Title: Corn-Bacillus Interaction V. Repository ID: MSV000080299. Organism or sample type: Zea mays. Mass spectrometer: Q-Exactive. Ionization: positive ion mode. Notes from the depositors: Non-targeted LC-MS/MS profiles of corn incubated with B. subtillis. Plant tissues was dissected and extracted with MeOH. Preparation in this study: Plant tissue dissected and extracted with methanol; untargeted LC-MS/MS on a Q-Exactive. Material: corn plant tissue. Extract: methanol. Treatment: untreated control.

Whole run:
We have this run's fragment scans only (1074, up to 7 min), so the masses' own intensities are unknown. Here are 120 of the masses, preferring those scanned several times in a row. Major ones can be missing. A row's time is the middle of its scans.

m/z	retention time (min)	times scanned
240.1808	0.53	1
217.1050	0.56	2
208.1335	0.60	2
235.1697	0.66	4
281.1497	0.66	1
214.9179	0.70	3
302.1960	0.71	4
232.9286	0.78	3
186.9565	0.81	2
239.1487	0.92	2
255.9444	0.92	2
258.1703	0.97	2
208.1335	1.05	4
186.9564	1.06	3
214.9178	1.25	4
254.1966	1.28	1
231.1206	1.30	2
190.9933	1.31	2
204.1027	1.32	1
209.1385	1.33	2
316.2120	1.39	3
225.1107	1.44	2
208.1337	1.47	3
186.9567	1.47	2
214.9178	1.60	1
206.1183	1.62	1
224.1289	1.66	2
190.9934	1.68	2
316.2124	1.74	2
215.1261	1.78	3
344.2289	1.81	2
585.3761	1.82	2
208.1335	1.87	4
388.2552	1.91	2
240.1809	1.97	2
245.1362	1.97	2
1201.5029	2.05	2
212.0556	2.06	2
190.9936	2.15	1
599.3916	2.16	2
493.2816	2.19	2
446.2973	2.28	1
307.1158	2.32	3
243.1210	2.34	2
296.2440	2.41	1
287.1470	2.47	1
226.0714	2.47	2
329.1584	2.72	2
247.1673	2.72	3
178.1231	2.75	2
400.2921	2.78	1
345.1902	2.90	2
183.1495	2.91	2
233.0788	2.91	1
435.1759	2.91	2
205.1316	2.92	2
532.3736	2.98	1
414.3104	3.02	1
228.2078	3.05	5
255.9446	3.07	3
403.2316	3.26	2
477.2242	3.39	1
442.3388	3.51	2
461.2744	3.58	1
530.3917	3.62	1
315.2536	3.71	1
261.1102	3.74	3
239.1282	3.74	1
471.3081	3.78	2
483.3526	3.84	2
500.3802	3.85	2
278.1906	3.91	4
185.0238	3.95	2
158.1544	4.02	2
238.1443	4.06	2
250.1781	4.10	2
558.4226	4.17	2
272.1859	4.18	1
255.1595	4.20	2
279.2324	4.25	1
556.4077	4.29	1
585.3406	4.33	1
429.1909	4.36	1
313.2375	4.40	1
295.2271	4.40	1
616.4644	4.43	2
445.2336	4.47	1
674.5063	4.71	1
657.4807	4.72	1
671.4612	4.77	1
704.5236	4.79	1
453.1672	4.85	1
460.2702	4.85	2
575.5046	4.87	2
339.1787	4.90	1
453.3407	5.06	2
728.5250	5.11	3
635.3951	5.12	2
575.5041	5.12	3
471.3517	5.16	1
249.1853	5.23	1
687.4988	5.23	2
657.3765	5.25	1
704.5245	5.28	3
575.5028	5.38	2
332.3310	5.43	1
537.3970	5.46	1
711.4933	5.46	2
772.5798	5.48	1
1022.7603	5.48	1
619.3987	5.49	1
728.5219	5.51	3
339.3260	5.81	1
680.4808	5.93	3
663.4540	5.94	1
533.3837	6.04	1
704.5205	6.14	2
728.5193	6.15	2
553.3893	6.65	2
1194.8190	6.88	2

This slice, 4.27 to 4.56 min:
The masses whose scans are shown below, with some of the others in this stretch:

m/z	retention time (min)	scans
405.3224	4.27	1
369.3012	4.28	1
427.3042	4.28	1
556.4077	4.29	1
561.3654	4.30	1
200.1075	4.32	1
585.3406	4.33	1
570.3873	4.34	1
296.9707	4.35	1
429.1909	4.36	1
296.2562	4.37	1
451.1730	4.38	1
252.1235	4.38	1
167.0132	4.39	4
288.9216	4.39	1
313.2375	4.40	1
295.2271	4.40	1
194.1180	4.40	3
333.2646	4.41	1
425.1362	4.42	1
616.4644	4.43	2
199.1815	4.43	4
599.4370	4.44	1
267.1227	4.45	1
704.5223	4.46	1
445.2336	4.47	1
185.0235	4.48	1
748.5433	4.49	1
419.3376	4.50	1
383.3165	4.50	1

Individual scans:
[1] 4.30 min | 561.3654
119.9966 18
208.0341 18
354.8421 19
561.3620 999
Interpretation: The ion is C27H54NaO10+. Another ion of the same compound would help confirm this.

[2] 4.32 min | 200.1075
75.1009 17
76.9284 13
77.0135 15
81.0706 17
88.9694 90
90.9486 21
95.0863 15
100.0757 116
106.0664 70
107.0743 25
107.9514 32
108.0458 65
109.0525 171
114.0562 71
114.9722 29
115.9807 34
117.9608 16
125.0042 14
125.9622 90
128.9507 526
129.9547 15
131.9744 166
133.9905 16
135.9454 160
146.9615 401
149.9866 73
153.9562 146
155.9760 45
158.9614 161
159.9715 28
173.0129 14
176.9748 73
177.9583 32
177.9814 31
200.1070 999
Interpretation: Likely formula C13H13NO ([M+H]+, ion C13H14NO+). Much of the strong signal is not assigned to this ion.

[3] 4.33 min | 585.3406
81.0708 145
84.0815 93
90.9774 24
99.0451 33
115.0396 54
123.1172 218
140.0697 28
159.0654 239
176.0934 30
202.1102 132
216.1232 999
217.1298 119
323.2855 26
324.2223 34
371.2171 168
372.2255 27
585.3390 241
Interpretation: Tentative composition C29H49N2O10+. (p = 0.58).
Peak assignments: 585.3390 precursor | 371.2171 C18H31N2O6+ | 216.1232 C10H18NO4+ | 202.1102 C12H14N2O+• | 159.0654 C7H11O4+ | 123.1172 C9H15+ | 115.0396 C5H7O3+ | 84.0815 C5H10N+ | 81.0708 C6H9+

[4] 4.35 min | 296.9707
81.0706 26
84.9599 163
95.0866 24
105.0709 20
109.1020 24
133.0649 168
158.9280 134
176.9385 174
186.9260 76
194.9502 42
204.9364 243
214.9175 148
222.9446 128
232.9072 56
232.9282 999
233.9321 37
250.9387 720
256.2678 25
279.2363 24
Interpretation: Reads as inorganic or metal-containing ion. (p = 0.80)

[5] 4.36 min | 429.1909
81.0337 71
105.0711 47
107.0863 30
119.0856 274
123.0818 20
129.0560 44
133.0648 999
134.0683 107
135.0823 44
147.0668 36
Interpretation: Tentative composition C24H29O7+. (p = 0.88).
Peak assignments: 133.0648 C9H9O+ | 119.0856 C9H11+ | 105.0711 C8H9+ | 81.0337 C5H5O+

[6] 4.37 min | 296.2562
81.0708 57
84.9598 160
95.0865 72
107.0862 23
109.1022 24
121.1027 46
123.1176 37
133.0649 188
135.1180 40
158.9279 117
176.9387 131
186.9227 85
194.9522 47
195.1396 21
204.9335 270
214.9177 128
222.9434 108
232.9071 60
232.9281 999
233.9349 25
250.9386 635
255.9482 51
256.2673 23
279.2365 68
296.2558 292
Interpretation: Reads as inorganic or metal-containing ion. (p = 0.80)

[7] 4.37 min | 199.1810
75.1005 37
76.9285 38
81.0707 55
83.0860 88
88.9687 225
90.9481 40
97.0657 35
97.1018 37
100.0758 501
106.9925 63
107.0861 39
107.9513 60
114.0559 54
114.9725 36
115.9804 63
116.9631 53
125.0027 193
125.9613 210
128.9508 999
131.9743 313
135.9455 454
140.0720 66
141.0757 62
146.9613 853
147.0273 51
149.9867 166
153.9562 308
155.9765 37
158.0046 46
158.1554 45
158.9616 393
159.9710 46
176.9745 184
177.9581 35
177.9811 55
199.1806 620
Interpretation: Tentative composition C11H23N2O+. The call may need more than this one scan. Much of the strong signal is not assigned to this ion.

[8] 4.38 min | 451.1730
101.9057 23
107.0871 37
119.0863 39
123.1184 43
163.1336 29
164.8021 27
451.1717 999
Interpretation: Tentative composition C24H28NaO7+. This scan alone may not settle the call.

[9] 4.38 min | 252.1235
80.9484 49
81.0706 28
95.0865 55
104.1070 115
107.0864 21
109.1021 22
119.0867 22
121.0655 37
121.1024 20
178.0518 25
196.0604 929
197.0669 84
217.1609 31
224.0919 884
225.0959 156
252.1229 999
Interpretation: Likely CCOC(=O)c1cc(C(=O)OCC)c(C)nc1C (C13H17NO4, [M+H]+). (p = 0.74).
Peak assignments: 252.1229 precursor | 224.0919 C11H14NO4+ | 196.0604 C9H10NO4+ | 121.0655 C8H9O+ | 104.1070 C5H14NO+ | 95.0865 C7H11+
Possible structures for C13H17NO4 [M+H]+ (probability): CCOC(=O)c1cc(C(=O)OCC)c(C)nc1C (0.74) | not listed (0.26)

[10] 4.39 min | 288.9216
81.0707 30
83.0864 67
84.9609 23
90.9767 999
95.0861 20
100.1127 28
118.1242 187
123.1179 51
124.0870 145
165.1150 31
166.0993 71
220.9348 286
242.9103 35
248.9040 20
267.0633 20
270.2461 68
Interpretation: Reads as inorganic or metal-containing ion. (p = 0.80)

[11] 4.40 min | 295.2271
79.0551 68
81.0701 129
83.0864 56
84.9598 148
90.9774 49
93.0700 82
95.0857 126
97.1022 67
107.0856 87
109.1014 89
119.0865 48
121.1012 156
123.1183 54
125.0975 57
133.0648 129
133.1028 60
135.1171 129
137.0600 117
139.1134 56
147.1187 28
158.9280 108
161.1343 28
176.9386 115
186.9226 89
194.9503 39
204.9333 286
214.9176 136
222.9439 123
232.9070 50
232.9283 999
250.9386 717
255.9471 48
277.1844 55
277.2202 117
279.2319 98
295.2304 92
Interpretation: Tentative composition C18H31O3+. Much of the strong signal is not assigned to this ion.

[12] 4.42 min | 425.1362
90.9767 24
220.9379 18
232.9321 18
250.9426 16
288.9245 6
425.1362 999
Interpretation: Tentative composition C22H26KO6+. Another ion of the same compound would help confirm this.

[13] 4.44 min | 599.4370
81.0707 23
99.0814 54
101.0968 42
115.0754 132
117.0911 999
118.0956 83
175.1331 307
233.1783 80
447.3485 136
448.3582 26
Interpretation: [M+H]+ of C30H62O11; best candidate, uncertain: PPG (10), CC(O)COC(C)COC(C)COC(C)COC(C)COC(C)COC(C)COC(C)COC(C)COC(C)CO. (p = 0.50). Class: Organooxygen compounds.
Peak assignments: 175.1331 C9H19O3+ | 117.0911 C6H13O2+ | 115.0754 C6H11O2+ | 101.0968 C6H13O+ | 99.0814 C6H11O+
Possible structures for C30H62O11 [M+H]+ (probability): PPG (10), CC(O)COC(C)COC(C)COC(C)COC(C)COC(C)COC(C)COC(C)COC(C)COC(C)CO (0.50) | CC(O)COC(C)COC(C)COC(C)COC(C)COCC(C)OCC(C)OCC(C)OCC(C)OCC(C)O (0.09) | not listed (0.41)

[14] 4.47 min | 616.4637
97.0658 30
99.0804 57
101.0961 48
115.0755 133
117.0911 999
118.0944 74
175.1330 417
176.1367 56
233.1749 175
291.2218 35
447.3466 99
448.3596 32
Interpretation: Elutes with scan 13, and together they fit one molecule, C30H62O11, as [M+H]+ there and [M+NH4]+ here. PPG (10), CC(O)COC(C)COC(C)COC(C)COC(C)COC(C)COC(C)COC(C)COC(C)COC(C)CO or a close isomer (C30H62O11, [M+NH4]+). (p = 0.94). Class: Organooxygen compounds.
Peak assignments: 233.1749 C12H25O4+ | 175.1330 C9H19O3+ | 117.0911 C6H13O2+ | 115.0755 C6H11O2+ | 101.0961 C6H13O+ | 99.0804 C6H11O+
Possible structures for C30H62O11 [M+NH4]+ (probability): PPG (10), CC(O)COC(C)COC(C)COC(C)COC(C)COC(C)COC(C)COC(C)COC(C)COC(C)CO (0.47) | CC(O)COC(C)COC(C)COC(C)COC(C)COCC(C)OCC(C)OCC(C)OCC(C)OCC(C)O (0.10) | not listed (0.43)

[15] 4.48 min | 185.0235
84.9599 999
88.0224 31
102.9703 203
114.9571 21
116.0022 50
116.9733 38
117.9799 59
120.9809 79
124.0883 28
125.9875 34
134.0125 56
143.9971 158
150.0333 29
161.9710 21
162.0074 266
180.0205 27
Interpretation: Reads as calcium adduct ion (CaC5H9N2O3+). (p = 0.93)

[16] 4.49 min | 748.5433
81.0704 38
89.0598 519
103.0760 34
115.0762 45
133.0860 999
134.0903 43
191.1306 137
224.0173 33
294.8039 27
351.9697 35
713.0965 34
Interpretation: Tentative composition C36H78NO14+. (p = 0.53). Class: Organooxygen compounds.
Peak assignments: 191.1306 C12H17NO+• | 133.0860 C6H13O3+ | 115.0762 C6H11O2+ | 89.0598 C4H9O2+

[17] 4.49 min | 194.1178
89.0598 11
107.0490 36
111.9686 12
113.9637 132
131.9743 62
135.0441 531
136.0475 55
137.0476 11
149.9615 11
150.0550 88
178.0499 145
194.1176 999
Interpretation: Likely formula C11H15NO2 ([M+H]+, ion C11H16NO2+). (p = 0.74).
Peak assignments: 194.1176 precursor | 150.0550 C8H8NO2+ | 135.0441 C8H7O2+ | 107.0490 C7H7O+

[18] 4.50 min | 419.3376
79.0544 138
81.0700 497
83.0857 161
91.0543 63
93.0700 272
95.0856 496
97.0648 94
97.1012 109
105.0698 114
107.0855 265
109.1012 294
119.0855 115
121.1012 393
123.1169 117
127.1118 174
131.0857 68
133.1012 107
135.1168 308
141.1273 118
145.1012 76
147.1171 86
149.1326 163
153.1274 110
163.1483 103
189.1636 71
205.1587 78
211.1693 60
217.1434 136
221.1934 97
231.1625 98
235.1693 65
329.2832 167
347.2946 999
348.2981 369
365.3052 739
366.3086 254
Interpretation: Formula candidates: C23H47O6+, score 0.39. Precursor loses 3 H2O to 365.3052. Fragments with one fitting formula: 163.1483 C12H19+, 149.1326 C11H17+, 147.1171 C11H15+, 145.1012 C11H13+, 135.1168 C10H15+, 133.1012 C10H13+, 131.0857 C10H11+, 123.1169 C9H15+, 121.1012 C9H13+, 119.0855 C9H11+, 109.1012 C8H13+, 107.0855 C8H11+, 105.0698 C8H9+, 97.1012 C7H13+, 95.0856 C7H11+, 93.0700 C7H9+, 91.0543 C7H7+, 83.0857 C6H11+, 81.0700 C6H9+, 79.0544 C6H7+.

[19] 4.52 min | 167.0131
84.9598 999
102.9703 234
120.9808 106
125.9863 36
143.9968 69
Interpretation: Reads as calcium adduct ion (CaC5H7N2O2+). (p = 0.89)

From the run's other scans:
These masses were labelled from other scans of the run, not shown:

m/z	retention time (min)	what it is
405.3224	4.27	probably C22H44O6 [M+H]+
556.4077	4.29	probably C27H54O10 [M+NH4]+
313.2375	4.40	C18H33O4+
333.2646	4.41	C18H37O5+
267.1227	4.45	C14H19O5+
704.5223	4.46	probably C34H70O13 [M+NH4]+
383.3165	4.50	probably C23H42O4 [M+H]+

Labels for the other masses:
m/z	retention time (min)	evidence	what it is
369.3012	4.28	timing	probably [M+H-2H2O]+ of the molecule that gives 405.3224 (C22H44O6)
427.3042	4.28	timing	probably [M+Na]+ of the molecule that gives 405.3224 (C22H44O6)
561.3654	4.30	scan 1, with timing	probably [M+Na]+ of the molecule that gives 556.4077 (C27H54O10)
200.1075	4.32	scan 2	probably C13H13NO [M+H]+ (the spectrum may be mixed)
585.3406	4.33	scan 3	tentatively C29H49N2O10+
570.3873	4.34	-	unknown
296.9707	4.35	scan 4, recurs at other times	probably an inorganic or metal-containing ion (perhaps background, or a peak's tail)
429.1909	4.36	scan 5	tentatively C24H29O7+
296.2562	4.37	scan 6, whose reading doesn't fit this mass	unknown
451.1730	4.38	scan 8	tentatively C24H28NaO7+
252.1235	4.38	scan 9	likely CCOC(=O)c1cc(C(=O)OCC)c(C)nc1C, C13H17NO4 [M+H]+
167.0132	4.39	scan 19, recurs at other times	probably a calcium adduct ion (perhaps background, or a peak's tail)
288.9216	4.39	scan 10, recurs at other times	probably an inorganic or metal-containing ion (perhaps background, or a peak's tail)
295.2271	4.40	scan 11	tentatively C18H31O3+ (the spectrum may be mixed)
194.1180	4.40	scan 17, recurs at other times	probably C11H15NO2 [M+H]+ (perhaps background, or a peak's tail)
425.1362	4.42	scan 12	tentatively C22H26KO6+
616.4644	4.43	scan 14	PPG (10) or an isomer, C30H62O11 [M+NH4]+, usually a lab contaminant
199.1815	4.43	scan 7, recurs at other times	tentatively C11H23N2O+ (the spectrum may be mixed) (perhaps background, or a peak's tail)
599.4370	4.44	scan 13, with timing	probably [M+H]+ of the molecule that gives 616.4644 (PPG (10) or an isomer), usually a lab contaminant
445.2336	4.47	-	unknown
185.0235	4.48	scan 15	probably a calcium adduct ion
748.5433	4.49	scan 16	tentatively C36H78NO14+
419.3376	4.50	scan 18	unknown

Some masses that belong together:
- At 4.27 min, 3 masses probably come from one molecule, C22H44O6: 405.3224 [M+H]+, 427.3042 [M+Na]+ and 369.3012 [M+H-2H2O]+.
- At 4.29 min, 2 masses probably come from one molecule, C27H54O10: 556.4077 [M+NH4]+ and 561.3654 [M+Na]+.
- At 4.43 min, 2 masses probably come from one molecule, PPG (10) or an isomer (C30H62O11), usually a lab contaminant: 616.4644 [M+NH4]+ and 599.4370 [M+H]+.